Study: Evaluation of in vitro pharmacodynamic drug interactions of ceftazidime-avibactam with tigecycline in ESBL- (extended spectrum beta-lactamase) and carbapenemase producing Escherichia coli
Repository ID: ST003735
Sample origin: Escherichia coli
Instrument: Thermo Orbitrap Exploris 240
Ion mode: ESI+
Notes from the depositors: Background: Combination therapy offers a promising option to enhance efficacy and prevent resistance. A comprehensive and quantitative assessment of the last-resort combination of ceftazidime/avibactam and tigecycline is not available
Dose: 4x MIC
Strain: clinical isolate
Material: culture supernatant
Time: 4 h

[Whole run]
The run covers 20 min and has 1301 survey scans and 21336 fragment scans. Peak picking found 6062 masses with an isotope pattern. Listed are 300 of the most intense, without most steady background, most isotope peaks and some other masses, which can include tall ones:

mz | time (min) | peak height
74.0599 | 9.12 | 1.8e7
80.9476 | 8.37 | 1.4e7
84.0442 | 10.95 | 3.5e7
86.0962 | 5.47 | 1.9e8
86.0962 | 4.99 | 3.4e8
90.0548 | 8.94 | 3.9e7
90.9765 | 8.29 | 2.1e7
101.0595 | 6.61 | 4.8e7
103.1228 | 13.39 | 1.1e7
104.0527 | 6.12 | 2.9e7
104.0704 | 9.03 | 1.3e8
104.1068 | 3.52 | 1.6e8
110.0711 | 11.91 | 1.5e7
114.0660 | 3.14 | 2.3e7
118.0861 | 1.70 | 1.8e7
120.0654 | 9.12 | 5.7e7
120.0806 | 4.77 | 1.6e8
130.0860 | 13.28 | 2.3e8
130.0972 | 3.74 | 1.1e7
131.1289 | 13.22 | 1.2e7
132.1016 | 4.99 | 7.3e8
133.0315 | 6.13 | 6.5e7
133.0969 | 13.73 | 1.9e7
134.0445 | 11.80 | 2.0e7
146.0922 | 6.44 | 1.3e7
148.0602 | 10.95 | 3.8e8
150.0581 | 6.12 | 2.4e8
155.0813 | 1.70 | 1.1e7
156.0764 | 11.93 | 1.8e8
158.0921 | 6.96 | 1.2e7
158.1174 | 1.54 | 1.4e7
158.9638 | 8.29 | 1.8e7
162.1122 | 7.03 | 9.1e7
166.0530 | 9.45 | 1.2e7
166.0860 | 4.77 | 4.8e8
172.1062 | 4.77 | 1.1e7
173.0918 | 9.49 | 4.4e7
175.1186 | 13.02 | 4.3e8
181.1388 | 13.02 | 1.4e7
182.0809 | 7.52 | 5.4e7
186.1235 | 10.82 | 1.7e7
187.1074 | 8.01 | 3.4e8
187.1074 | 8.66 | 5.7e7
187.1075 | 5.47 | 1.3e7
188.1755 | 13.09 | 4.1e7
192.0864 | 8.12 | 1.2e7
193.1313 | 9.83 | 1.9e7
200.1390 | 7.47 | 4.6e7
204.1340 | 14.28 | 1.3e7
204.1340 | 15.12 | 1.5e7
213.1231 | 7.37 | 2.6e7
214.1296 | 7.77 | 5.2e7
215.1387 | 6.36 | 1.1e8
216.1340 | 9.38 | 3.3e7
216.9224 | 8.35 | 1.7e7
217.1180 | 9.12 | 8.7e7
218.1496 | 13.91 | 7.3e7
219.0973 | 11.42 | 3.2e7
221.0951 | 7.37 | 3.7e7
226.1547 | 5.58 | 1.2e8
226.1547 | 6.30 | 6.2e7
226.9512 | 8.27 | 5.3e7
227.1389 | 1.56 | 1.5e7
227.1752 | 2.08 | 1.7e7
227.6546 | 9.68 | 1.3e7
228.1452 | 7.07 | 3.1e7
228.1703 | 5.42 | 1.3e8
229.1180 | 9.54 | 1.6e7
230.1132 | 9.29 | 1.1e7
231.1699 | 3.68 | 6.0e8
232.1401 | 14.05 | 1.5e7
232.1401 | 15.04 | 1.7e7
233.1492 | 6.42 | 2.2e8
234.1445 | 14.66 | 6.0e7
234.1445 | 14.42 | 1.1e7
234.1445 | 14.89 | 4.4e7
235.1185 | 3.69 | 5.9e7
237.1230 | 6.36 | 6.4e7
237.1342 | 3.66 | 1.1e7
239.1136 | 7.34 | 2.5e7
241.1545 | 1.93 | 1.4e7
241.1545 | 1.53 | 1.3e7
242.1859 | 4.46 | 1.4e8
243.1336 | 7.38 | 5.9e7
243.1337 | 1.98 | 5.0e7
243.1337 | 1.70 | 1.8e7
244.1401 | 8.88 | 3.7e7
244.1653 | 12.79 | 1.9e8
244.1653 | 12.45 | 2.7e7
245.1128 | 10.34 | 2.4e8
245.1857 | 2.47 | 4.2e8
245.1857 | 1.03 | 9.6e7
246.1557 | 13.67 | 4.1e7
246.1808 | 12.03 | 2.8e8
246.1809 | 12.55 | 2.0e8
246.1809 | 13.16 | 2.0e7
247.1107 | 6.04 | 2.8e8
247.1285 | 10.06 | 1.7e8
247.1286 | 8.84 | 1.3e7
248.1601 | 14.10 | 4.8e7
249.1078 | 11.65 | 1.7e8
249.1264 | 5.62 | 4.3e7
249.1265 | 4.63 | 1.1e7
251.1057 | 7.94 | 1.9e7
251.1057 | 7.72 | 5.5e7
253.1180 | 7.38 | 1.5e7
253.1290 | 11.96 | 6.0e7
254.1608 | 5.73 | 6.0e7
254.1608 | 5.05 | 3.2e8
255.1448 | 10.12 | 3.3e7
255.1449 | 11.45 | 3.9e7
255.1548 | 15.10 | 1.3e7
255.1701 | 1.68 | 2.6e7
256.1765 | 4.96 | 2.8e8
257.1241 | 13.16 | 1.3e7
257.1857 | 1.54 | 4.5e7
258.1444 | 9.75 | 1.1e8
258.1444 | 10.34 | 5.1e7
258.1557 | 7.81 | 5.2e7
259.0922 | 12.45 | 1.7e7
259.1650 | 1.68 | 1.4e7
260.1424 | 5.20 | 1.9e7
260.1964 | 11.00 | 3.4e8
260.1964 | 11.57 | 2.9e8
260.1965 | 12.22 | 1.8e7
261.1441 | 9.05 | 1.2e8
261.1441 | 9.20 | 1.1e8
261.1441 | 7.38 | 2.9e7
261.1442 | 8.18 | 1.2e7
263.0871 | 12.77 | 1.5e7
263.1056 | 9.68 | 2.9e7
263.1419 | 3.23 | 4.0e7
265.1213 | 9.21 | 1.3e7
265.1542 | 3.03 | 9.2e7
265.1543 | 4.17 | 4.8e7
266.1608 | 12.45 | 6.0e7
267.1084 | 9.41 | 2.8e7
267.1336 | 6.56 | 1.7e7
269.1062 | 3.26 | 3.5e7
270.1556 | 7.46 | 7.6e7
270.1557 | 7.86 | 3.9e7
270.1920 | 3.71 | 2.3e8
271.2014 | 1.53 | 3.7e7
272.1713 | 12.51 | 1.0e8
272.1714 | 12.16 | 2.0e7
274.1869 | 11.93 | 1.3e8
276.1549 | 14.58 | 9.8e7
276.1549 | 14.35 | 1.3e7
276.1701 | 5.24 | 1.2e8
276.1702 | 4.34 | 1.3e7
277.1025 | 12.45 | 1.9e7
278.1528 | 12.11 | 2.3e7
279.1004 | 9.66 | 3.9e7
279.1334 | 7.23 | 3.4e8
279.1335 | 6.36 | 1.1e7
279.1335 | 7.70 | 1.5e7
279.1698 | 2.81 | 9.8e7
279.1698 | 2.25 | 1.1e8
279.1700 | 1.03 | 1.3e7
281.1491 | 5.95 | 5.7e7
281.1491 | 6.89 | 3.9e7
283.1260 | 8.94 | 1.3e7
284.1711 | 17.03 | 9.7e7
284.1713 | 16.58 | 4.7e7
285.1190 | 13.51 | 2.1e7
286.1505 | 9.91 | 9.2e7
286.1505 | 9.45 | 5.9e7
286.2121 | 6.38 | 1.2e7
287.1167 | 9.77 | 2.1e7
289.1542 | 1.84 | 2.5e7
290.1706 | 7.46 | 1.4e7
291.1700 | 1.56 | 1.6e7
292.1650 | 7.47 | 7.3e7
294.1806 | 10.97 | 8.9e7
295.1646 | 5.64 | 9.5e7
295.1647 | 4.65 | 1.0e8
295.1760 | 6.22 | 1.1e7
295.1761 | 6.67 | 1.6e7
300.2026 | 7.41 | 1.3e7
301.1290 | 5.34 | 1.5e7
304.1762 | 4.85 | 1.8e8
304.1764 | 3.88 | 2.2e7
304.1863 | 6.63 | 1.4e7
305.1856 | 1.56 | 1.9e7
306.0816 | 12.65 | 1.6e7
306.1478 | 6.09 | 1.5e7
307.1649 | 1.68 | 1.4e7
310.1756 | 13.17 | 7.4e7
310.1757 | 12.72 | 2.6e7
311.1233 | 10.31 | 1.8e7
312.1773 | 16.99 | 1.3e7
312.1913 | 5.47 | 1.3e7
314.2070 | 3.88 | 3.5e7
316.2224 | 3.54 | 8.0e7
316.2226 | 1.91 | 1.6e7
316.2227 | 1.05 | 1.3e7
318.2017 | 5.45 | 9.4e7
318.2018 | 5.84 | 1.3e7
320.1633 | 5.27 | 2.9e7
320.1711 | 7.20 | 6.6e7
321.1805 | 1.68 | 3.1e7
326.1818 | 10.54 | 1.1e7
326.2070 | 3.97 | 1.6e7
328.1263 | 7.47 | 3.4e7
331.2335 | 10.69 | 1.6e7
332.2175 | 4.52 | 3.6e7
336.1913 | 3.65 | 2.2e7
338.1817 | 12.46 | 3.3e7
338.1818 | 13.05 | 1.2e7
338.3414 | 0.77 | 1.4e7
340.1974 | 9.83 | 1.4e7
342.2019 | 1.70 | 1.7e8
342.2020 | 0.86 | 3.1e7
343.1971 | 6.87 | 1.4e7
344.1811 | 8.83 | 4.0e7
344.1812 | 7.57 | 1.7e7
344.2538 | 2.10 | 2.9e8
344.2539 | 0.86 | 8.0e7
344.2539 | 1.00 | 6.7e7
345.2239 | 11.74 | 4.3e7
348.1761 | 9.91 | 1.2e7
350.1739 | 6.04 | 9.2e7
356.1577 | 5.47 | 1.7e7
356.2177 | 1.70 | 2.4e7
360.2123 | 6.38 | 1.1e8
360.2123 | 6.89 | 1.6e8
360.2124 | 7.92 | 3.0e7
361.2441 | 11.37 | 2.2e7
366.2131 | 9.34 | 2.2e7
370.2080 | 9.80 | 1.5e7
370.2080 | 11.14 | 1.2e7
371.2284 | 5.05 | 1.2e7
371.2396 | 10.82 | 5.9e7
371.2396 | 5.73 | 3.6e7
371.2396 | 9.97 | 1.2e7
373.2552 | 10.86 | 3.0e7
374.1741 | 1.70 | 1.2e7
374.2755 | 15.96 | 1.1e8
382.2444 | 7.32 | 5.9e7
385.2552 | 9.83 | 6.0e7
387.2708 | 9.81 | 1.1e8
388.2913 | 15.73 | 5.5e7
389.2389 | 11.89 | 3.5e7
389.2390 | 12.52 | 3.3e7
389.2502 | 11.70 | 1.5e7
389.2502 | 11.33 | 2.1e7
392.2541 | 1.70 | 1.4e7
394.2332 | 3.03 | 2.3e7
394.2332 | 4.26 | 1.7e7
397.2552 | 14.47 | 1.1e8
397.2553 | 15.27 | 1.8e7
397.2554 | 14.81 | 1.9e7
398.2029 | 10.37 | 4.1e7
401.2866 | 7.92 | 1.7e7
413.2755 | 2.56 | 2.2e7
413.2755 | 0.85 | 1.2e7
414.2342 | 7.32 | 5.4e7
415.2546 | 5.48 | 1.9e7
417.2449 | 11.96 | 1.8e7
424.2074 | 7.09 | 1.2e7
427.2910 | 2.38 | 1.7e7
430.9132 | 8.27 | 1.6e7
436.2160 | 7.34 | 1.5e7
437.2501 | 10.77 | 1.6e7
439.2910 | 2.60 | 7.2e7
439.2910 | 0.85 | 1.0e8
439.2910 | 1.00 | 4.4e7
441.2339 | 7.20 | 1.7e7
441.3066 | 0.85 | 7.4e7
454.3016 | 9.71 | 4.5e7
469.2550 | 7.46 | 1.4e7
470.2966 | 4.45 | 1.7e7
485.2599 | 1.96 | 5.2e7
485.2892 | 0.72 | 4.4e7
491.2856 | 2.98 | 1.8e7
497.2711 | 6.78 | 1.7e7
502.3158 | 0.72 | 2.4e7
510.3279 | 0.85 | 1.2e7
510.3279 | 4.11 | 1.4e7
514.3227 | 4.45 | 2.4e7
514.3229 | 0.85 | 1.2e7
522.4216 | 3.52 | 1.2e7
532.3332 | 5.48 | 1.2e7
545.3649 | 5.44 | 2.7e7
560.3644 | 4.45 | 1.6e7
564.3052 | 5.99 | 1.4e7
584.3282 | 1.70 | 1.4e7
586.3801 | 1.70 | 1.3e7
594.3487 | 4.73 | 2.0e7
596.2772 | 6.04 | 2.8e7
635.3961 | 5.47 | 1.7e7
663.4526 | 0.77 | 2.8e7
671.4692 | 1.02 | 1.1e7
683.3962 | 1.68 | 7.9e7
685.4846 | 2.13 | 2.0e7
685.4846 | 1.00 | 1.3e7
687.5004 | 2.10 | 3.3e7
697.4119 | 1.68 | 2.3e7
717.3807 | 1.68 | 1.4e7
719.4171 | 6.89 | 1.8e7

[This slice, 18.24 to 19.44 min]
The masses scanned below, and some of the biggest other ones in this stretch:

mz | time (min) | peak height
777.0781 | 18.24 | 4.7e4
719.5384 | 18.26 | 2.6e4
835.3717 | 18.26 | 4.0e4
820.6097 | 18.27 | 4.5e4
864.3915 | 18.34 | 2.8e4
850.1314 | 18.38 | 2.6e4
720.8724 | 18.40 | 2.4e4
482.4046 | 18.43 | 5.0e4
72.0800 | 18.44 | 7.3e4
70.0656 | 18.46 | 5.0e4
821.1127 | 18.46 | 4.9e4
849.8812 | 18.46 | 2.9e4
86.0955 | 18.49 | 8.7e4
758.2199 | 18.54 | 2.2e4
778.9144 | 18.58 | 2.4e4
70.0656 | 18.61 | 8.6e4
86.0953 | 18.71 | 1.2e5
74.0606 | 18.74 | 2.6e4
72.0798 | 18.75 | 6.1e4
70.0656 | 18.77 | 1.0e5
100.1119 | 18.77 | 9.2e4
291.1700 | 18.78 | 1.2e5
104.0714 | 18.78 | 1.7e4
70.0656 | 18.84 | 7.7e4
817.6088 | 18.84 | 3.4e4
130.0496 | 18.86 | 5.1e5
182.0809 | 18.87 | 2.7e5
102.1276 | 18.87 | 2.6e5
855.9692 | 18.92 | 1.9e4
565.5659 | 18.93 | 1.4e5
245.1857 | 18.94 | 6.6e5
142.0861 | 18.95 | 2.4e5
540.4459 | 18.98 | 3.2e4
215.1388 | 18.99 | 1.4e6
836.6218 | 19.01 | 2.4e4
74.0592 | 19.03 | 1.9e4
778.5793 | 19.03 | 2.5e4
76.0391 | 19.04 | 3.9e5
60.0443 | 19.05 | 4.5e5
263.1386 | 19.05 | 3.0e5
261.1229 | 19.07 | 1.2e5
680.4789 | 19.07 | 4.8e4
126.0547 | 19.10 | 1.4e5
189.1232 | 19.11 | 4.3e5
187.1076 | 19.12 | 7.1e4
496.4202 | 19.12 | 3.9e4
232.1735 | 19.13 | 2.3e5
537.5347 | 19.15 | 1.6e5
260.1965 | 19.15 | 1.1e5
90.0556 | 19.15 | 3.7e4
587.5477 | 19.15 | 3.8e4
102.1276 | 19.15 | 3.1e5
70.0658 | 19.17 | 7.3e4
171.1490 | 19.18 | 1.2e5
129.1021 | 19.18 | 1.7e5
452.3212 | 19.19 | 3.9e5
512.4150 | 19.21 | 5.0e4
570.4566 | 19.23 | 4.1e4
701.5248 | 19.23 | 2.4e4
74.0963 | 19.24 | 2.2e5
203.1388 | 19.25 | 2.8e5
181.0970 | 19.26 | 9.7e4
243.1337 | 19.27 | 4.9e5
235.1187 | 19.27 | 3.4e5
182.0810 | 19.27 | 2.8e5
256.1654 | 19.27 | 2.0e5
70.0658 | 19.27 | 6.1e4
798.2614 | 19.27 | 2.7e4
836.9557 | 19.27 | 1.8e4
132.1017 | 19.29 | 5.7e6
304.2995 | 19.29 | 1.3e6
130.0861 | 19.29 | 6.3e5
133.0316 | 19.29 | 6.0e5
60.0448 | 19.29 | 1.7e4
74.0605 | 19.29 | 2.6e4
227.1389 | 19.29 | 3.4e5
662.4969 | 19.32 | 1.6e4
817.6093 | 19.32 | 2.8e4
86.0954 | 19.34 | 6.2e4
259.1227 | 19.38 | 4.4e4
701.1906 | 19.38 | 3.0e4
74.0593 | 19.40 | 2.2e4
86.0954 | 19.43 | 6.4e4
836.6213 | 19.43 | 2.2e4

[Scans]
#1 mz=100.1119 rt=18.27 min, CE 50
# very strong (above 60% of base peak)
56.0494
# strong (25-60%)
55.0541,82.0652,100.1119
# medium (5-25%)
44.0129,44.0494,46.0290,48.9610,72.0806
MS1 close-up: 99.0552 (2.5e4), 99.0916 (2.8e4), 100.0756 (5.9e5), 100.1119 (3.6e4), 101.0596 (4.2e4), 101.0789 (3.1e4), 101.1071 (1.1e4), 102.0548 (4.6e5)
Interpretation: Likely formula C6H13N ([M+H]+, ion C6H14N+).
Structure candidates for C6H13N [M+H]+, most likely first:
- 20% Cyclohexylamine, NC1CCCCC1
- 8% 4-Methylpiperidine, CC1CCNCC1
- 3% Hexamethyleneimine, C1CCCNCC1
- 69% none of these

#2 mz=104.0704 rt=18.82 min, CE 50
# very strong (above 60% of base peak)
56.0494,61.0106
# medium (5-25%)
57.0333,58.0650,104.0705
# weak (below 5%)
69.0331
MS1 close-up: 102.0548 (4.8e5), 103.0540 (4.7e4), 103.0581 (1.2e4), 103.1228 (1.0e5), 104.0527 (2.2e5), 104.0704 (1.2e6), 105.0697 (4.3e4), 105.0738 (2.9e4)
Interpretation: Likely formula C4H9NO2 ([M+H]+, ion C4H10NO2+).
Structure candidates for C4H9NO2 [M+H]+, most likely first:
- 11% (3-aminooxetan-3-yl)methanol, NC1(CO)COC1
- 89% none of these

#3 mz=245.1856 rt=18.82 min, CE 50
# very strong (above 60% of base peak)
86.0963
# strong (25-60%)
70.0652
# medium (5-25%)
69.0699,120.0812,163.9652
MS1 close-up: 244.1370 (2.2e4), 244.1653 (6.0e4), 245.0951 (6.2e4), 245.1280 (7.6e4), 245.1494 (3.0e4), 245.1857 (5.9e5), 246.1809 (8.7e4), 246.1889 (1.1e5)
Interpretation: Tentatively H-Leu-Ile-OH, CCC(C)C(NC(=O)C(N)CC(C)C)C(=O)O or a related isomer (C12H24N2O3, [M+H]+). Likely class: Carboxylic acids and derivatives.

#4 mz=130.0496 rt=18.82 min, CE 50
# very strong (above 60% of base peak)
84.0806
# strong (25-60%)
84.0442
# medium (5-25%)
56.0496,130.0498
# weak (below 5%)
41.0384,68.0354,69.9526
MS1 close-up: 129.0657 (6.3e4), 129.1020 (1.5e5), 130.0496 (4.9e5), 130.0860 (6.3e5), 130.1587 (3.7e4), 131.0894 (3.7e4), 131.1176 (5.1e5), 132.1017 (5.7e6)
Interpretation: The ion is C5H8NO3+. Some main peaks are unassigned, so the spectrum may be mixed. The spectrum may be mixed.

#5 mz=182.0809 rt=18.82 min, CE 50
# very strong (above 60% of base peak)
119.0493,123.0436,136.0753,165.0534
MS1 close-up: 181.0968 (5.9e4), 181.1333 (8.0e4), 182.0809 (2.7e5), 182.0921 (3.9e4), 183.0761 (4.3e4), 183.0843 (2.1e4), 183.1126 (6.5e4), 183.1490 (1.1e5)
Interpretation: Tentatively Tyrosine, NC(Cc1ccc(O)cc1)C(=O)O or a related isomer (C9H11NO3, [M+H]+).
Structure candidates for C9H11NO3 [M+H]+, most likely first:
- 43% Tyrosine, NC(Cc1ccc(O)cc1)C(=O)O
- 6% o-Tyrosine, NC(Cc1ccccc1O)C(=O)O
- 3% 2-amino-3-(3,4-dihydroxyphenyl)propanal, NC(C=O)Cc1ccc(O)c(O)c1
- 48% none of these

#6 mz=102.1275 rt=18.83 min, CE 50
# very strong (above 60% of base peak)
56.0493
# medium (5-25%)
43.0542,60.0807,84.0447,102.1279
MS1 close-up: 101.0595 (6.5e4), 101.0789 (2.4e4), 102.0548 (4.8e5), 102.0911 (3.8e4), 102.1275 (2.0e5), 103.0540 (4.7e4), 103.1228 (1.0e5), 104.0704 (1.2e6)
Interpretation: The ion is C6H16N+. The spectrum may be mixed.

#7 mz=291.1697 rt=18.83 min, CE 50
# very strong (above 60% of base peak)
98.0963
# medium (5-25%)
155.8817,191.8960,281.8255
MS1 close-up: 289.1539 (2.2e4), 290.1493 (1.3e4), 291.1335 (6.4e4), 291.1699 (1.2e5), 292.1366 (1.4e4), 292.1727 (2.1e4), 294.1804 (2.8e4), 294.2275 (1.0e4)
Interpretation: Likely formula C16H22N2O3 ([M+H]+, ion C16H23N2O3+).
Structure candidates for C16H22N2O3 [M+H]+, most likely first:
- 43% ethyl piperidinoacetylaminobenzoate, CCOC(=O)c1ccc(NC(=O)CN2CCCCC2)cc1
- 57% none of these

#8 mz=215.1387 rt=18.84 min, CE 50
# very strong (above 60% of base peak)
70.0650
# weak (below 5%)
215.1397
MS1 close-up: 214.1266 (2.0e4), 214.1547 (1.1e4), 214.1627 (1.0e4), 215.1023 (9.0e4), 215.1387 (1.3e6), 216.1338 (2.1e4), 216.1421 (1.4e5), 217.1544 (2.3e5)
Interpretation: [M+H]+ of C10H18N2O3; probably H-Pro-Val-OH, CC(C)C(NC(=O)C1CCCN1)C(=O)O or a near isomer.

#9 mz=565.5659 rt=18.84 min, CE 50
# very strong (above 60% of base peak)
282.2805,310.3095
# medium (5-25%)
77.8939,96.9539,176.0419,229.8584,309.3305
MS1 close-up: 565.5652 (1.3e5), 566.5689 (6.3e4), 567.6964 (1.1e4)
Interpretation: The ion is C36H73N2O2+. A better scan would help confirm this.

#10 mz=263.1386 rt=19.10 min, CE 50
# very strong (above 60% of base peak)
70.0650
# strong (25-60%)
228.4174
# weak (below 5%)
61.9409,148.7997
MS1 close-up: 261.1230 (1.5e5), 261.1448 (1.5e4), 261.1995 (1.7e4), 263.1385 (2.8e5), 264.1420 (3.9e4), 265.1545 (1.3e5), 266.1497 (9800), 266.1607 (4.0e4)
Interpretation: Likely formula C14H18N2O3 ([M+H]+, ion C14H19N2O3+). A better scan would help confirm this.
Structure candidates for C14H18N2O3 [M+H]+, most likely first:
- 29% Prolylyphenylalanine, O=C(O)C(Cc1ccccc1)NC(=O)C1CCCN1
- 71% none of these

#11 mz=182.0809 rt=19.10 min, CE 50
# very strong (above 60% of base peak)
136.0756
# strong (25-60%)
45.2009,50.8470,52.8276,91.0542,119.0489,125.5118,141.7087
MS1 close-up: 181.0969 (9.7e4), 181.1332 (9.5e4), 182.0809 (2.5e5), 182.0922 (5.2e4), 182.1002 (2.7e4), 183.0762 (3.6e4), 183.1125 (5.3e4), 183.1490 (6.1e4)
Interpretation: Likely formula C9H11NO3 ([M+H]+, ion C9H12NO3+). Some main peaks are unassigned, so the spectrum may be mixed.

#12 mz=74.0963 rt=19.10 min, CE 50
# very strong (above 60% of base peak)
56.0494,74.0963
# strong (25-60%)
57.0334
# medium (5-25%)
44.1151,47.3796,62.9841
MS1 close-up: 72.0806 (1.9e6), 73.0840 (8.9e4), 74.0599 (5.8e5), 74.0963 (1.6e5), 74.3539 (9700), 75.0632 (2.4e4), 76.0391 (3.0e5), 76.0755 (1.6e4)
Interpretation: Best ion formula, uncertain: C4H12N+. The spectrum may be mixed.

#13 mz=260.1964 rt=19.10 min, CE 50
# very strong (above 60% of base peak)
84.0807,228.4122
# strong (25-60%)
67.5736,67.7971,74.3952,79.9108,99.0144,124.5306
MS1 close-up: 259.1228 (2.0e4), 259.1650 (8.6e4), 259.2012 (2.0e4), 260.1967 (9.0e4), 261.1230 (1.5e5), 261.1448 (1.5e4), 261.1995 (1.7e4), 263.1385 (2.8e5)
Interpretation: Best ion formula, uncertain: C12H26N3O3+. Some main peaks are unassigned, so the spectrum may be mixed.

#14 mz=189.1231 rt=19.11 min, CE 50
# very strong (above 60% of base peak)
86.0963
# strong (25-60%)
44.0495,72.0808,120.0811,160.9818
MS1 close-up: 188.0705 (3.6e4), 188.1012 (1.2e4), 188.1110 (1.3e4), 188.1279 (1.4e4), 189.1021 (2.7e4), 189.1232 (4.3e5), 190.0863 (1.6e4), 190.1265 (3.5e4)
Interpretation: Likely formula C8H16N2O3 ([M+H]+, ion C8H17N2O3+).

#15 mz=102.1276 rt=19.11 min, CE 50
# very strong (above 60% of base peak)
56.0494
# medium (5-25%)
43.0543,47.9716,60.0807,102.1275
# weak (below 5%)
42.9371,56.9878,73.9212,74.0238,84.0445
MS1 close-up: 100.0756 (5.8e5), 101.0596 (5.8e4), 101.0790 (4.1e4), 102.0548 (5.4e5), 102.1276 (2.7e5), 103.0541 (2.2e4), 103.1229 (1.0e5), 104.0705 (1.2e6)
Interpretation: Likely formula C6H15N ([M+H]+, ion C6H16N+). The spectrum may be mixed.

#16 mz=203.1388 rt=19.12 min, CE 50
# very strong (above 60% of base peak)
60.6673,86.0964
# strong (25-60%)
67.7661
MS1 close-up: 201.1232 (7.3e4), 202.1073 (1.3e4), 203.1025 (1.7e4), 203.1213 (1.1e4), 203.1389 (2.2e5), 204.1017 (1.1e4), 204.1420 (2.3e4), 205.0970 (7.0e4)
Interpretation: The ion is C9H19N2O3+. A better scan would help confirm this. Some main peaks are unassigned, so the spectrum may be mixed.

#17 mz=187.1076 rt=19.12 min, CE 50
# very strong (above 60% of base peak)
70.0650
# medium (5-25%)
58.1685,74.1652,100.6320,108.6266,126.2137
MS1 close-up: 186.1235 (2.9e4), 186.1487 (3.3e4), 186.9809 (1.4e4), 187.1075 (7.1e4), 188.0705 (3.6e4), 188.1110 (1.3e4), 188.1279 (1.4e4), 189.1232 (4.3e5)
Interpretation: The ion is C8H15N2O3+. A better scan would help confirm this. Some main peaks are unassigned, so the spectrum may be mixed.

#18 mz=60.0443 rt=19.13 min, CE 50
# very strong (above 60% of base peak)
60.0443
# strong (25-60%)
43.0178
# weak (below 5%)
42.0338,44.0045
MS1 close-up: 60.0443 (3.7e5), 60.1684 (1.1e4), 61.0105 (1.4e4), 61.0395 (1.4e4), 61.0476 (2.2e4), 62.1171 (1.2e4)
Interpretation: The ion is C2H6NO+.
Structure candidates for C2H5NO [M+H]+, most likely first:
- 5% N-Methylformamide, CNC=O
- 4% Aminoacetaldehyde, NCC=O
- 4% Acetamide, CC(N)=O
- 87% none of these

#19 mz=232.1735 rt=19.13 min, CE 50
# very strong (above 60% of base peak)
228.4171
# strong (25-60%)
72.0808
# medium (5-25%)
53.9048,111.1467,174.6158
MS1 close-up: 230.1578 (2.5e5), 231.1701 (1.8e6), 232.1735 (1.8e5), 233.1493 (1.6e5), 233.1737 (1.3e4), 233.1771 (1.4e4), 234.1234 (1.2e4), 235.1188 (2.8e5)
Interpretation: The ion is C11H23N2O3+. What was isolated is the M+1 isotope of that ion.

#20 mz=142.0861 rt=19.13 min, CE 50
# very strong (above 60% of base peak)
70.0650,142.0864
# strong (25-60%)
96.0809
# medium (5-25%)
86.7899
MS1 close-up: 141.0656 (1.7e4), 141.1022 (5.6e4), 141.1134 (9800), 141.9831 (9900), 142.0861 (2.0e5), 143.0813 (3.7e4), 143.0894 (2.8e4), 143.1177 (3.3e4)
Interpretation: The ion is C7H12NO2+.
Structure candidates for C7H11NO2 [M+H]+, most likely first:
- 18% CC1OC(=O)C2CCCN12
- 82% none of these

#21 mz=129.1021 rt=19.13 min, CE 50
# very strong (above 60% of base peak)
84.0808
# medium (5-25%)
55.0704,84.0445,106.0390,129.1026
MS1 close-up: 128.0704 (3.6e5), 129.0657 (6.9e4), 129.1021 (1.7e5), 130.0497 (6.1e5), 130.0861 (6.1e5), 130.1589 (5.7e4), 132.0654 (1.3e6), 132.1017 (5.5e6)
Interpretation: Likely formula C6H12N2O ([M+H]+, ion C6H13N2O+).
Structure candidates for C6H12N2O [M+H]+, most likely first:
- 35% NC1CCCCNC1=O
- 65% none of these

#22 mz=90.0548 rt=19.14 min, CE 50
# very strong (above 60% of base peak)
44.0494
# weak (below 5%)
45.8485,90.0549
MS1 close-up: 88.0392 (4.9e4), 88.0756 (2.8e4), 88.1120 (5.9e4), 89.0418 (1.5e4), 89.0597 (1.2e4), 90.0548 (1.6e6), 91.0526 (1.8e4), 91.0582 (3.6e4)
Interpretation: Likely formula C3H7NO2 ([M+H]+, ion C3H8NO2+). A better scan would help confirm this.
Structure candidates for C3H7NO2 [M+H]+, most likely first:
- 46% Alanine, CC(N)C(=O)O
- 12% Sarcosine, CNCC(=O)O
- 42% none of these

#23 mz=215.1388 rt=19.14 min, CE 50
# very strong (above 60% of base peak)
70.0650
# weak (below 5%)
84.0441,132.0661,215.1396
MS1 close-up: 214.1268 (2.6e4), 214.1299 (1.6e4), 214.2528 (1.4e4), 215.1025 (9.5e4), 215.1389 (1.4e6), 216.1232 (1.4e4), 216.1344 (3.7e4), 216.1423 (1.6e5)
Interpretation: [M+H]+ of C10H18N2O3; probably H-Pro-Val-OH, CC(C)C(NC(=O)C1CCCN1)C(=O)O or a near isomer.

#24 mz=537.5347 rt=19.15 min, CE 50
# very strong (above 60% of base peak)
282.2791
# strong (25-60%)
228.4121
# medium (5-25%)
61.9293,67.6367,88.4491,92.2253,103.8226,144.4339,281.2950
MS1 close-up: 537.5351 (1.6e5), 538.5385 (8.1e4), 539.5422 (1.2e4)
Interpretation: The ion is C34H69N2O2+. Likely class: Fatty Acyls.
Structure candidates for C34H68N2O2 [M+H]+, most likely first:
- 47% N-[2-(hexadecanoylamino)ethyl]hexadecanamide, CCCCCCCCCCCCCCCC(=O)NCCNC(=O)CCCCCCCCCCCCCCC
- 9% 2-hexyl-N-[2-(2-hexyldecanoylamino)ethyl]decanamide, CCCCCCCCC(CCCCCC)C(=O)NCCNC(=O)C(CCCCCC)CCCCCCCC
- 44% none of these

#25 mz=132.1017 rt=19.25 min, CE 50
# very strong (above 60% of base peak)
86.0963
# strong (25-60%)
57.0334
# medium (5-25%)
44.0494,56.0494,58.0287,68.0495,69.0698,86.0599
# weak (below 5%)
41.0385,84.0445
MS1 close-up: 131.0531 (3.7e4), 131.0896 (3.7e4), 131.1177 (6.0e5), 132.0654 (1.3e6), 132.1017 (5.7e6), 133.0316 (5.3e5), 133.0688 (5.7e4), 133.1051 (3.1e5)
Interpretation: [M+H]+ of C6H13NO2; probably Leucine, CC(C)CC(N)C(=O)O or a near isomer.

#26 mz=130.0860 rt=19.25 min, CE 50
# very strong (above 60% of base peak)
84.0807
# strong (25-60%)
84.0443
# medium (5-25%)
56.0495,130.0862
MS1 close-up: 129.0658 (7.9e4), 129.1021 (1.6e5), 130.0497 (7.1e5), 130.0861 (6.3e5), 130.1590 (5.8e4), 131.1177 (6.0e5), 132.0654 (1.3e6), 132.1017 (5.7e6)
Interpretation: Tentatively Pipecolic acid, O=C(O)C1CCCCN1 (C6H11NO2, [M+H]+). The spectrum may be mixed.
Structure candidates for C6H11NO2 [M+H]+, most likely first:
- 70% Pipecolic acid, O=C(O)C1CCCCN1
- 30% none of these

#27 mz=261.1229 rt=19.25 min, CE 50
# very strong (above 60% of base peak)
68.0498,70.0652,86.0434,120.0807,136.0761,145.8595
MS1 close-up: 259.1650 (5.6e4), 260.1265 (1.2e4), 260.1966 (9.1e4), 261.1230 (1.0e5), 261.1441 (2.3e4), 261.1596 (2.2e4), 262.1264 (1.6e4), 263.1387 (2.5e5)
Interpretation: Tentatively cyclo(tyrosyl-prolyl), O=C1NC(Cc2ccc(O)cc2)C(=O)N2CCCC12 or a related isomer (C14H16N2O3, [M+H]+). Likely class: Carboxylic acids and derivatives.
Structure candidates for C14H16N2O3 [M+H]+, most likely first:
- 13% cyclo(tyrosyl-prolyl), O=C1NC(Cc2ccc(O)cc2)C(=O)N2CCCC12
- 4% O=C(O)C(Cc1ccccc1)NC(=O)C1CC=CN1 (in silico)
- 83% none of these

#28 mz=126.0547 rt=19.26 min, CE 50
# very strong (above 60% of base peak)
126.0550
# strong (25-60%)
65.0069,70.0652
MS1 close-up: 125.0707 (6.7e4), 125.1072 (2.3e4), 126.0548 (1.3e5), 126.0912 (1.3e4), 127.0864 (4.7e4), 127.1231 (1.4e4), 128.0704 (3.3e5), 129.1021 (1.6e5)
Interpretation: The ion is C6H8NO2+. A better scan would help confirm this.

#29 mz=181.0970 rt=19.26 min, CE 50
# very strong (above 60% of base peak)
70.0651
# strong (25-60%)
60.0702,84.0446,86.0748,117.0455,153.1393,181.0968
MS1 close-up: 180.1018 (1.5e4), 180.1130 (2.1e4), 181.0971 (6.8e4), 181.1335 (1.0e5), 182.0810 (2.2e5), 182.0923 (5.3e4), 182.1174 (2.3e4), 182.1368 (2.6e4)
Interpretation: The ion is C9H13N2O2+. A better scan would help confirm this. The spectrum may be mixed.

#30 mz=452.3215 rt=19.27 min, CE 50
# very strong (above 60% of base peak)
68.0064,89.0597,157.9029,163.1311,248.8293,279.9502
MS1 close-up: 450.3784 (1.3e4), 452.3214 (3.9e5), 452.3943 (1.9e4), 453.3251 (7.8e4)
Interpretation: Best ion formula, uncertain: C22H46NO8+. A better scan would help confirm this. Some main peaks are unassigned, so the spectrum may be mixed.

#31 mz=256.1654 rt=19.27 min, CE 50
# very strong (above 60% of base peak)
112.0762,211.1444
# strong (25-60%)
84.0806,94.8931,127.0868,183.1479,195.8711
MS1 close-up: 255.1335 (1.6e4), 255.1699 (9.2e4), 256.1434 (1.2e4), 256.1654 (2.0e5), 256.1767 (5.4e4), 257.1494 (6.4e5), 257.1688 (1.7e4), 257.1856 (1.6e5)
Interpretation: Best ion formula, uncertain: C12H22N3O3+.

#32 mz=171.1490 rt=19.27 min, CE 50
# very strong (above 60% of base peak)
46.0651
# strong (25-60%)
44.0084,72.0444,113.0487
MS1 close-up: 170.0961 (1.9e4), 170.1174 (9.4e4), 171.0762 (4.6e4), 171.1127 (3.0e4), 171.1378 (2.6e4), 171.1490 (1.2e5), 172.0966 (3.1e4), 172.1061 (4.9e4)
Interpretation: Likely formula C9H18N2O ([M+H]+, ion C9H19N2O+).

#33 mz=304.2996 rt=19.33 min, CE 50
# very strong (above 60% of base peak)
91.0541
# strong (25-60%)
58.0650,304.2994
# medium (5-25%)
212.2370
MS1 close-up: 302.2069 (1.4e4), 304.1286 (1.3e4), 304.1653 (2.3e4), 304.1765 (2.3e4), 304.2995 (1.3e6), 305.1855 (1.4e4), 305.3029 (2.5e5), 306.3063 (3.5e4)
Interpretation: The ion is C21H38N+.

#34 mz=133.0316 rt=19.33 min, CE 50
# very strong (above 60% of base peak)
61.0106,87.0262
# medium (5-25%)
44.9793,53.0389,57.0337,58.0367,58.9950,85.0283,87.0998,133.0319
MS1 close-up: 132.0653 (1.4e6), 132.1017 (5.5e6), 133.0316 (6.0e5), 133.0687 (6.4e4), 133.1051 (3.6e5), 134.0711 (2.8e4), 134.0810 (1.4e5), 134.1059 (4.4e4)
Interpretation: The ion is C5H9O2S+.

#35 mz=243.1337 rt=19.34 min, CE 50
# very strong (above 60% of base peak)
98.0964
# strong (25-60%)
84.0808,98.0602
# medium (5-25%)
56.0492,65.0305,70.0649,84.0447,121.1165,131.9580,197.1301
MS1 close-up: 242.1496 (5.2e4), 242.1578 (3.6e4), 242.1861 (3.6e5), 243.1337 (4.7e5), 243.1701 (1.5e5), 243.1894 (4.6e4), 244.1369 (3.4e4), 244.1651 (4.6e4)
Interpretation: The ion is C11H19N2O4+.

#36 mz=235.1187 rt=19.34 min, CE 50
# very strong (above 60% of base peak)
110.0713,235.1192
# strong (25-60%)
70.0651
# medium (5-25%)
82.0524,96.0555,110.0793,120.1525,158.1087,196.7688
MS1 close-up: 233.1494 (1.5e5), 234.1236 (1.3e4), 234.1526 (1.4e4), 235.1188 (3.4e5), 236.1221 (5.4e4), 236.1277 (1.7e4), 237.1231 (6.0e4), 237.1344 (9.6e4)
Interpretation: C11H14N4O2, seen as [M+H]+; assigned to Cyclo(his-pro), O=C1C(Cc2cnc[nH]2)N=C(O)C2CCCN12.
Structure candidates for C11H14N4O2 [M+H]+, most likely first:
- 94% Cyclo(his-pro), O=C1C(Cc2cnc[nH]2)N=C(O)C2CCCN12
- 6% none of these

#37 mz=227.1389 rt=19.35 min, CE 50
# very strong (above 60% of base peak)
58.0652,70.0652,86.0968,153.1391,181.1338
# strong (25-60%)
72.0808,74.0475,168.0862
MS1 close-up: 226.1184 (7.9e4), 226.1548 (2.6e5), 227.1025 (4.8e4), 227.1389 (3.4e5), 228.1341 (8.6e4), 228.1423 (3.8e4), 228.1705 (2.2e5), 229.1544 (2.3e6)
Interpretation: Likely formula C11H18N2O3 ([M+H]+, ion C11H19N2O3+).
Structure candidates for C11H18N2O3 [M+H]+, most likely first:
- 12% cyclo(L-Leu-L-4-Hyp), CC(C)CC1NC(=O)C2CC(O)CN2C1=O
- 10% CC(C)CC1NC(=O)C2C(O)CCN2C1=O
- 7% CCC(C)C1NC(=O)C2C(O)CCN2C1=O
- 4% CCC(C)C1NC(=O)C2CCC(O)N2C1=O
- 4% Staphyloamide A, CCC(C)C1NC(=O)C2(O)CCCN2C1=O
- 63% none of these

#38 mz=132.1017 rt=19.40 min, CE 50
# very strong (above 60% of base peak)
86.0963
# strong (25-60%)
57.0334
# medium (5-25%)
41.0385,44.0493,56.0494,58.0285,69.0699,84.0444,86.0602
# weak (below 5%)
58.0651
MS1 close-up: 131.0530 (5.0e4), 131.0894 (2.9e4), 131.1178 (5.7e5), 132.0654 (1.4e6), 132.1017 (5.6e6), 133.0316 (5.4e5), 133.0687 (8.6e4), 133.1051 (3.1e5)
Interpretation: The ion is C6H14NO2+. Likely class: Carboxylic acids and derivatives.

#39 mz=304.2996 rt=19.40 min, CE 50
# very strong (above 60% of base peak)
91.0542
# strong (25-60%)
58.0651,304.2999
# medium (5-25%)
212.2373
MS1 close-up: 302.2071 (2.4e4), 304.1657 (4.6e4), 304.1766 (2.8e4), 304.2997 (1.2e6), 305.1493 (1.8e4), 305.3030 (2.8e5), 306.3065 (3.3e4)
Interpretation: The ion is C21H38N+.

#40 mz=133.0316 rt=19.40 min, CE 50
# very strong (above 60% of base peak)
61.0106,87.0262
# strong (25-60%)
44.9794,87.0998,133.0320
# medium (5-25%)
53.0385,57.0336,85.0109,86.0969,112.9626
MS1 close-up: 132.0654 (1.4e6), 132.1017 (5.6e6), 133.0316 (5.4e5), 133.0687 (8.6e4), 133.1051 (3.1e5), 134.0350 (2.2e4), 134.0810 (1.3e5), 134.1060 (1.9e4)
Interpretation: The ion is C5H9O2S+.

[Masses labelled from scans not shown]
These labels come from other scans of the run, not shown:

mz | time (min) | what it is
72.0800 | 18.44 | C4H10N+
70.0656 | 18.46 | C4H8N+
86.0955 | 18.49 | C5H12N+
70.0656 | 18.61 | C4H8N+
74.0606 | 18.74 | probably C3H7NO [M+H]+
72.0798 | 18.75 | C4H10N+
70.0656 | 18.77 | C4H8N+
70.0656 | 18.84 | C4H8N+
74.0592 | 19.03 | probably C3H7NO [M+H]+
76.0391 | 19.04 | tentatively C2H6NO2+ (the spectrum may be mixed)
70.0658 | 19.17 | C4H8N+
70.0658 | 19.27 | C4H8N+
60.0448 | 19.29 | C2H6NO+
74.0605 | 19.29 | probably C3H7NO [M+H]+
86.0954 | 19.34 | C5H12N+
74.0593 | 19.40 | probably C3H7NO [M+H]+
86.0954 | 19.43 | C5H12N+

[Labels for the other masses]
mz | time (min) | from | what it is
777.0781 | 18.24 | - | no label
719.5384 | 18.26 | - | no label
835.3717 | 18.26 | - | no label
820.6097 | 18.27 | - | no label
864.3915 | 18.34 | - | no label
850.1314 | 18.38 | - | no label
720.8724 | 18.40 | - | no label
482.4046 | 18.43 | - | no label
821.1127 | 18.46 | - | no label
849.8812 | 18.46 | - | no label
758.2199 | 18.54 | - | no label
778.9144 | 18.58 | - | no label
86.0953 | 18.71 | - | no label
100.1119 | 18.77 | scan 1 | probably C6H13N [M+H]+
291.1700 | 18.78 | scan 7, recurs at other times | probably C16H22N2O3 [M+H]+ (perhaps background, or a peak's tail)
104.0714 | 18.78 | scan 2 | probably C4H9NO2 [M+H]+
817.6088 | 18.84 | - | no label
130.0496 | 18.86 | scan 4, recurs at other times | probably C5H8NO3+ (the spectrum may be mixed) (perhaps background, or a peak's tail)
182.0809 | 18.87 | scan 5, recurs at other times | tentatively Tyrosine or an isomer, C9H11NO3 [M+H]+ (perhaps background, or a peak's tail)
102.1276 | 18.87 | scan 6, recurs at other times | probably C6H16N+ (the spectrum may be mixed) (perhaps background, or a peak's tail)
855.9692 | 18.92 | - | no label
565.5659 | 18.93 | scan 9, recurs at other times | probably C36H73N2O2+ (perhaps background, or a peak's tail)
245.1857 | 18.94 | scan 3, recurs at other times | tentatively H-Leu-Ile-OH or an isomer, C12H24N2O3 [M+H]+ (perhaps background, or a peak's tail)
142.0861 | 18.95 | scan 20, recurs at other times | C7H12NO2+ (perhaps background, or a peak's tail)
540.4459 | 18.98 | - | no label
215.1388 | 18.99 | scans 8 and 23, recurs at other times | likely H-Pro-Val-OH or an isomer, C10H18N2O3 [M+H]+ (perhaps background, or a peak's tail)
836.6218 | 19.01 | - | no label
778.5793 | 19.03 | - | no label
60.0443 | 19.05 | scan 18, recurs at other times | C2H6NO+ (perhaps background, or a peak's tail)
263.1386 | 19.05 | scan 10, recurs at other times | probably C14H18N2O3 [M+H]+ (perhaps background, or a peak's tail)
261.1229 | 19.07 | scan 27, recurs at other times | tentatively cyclo(tyrosyl-prolyl) or an isomer, C14H16N2O3 [M+H]+ (perhaps background, or a peak's tail)
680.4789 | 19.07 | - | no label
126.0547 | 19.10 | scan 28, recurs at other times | probably C6H8NO2+ (perhaps background, or a peak's tail)
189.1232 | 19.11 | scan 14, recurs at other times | probably C8H16N2O3 [M+H]+ (perhaps background, or a peak's tail)
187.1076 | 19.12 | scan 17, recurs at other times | probably C8H15N2O3+ (the spectrum may be mixed) (perhaps background, or a peak's tail)
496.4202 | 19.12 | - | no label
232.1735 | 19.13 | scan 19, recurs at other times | perhaps an isotope peak of C11H23N2O3+ (perhaps background, or a peak's tail)
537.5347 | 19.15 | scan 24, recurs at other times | C34H69N2O2+ (perhaps background, or a peak's tail)
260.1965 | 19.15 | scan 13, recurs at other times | tentatively C12H26N3O3+ (the spectrum may be mixed) (perhaps background, or a peak's tail)
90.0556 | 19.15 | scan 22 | probably C3H7NO2 [M+H]+
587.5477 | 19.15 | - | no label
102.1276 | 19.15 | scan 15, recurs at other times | probably C6H15N [M+H]+ (the spectrum may be mixed) (perhaps background, or a peak's tail)
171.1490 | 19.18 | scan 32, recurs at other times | probably C9H18N2O [M+H]+ (perhaps background, or a peak's tail)
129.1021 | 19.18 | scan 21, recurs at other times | probably C6H12N2O [M+H]+ (perhaps background, or a peak's tail)
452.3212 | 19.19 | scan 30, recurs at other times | tentatively C22H46NO8+ (the spectrum may be mixed) (perhaps background, or a peak's tail)
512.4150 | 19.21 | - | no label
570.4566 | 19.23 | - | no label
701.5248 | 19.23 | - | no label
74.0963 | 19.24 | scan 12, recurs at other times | tentatively C4H12N+ (the spectrum may be mixed) (perhaps background, or a peak's tail)
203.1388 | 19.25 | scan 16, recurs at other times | probably C9H19N2O3+ (the spectrum may be mixed) (perhaps background, or a peak's tail)
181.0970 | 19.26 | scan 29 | probably C9H13N2O2+ (the spectrum may be mixed)
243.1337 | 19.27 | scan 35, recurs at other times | C11H19N2O4+ (perhaps background, or a peak's tail)
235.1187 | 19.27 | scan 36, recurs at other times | Cyclo(his-pro), C11H14N4O2 [M+H]+ (perhaps background, or a peak's tail)
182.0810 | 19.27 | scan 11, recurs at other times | probably C9H11NO3 [M+H]+ (the spectrum may be mixed) (perhaps background, or a peak's tail)
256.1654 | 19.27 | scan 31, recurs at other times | tentatively C12H22N3O3+ (perhaps background, or a peak's tail)
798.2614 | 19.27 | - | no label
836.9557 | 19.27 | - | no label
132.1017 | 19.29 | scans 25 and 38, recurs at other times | likely Leucine or an isomer, C6H13NO2 [M+H]+ (perhaps background, or a peak's tail)
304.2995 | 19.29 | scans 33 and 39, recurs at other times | C21H38N+ (perhaps background, or a peak's tail)
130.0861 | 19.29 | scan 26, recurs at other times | tentatively Pipecolic acid, C6H11NO2 [M+H]+ (the spectrum may be mixed) (perhaps background, or a peak's tail)
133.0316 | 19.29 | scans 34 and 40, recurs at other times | C5H9O2S+ (perhaps background, or a peak's tail)
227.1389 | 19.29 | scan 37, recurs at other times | probably C11H18N2O3 [M+H]+ (perhaps background, or a peak's tail)
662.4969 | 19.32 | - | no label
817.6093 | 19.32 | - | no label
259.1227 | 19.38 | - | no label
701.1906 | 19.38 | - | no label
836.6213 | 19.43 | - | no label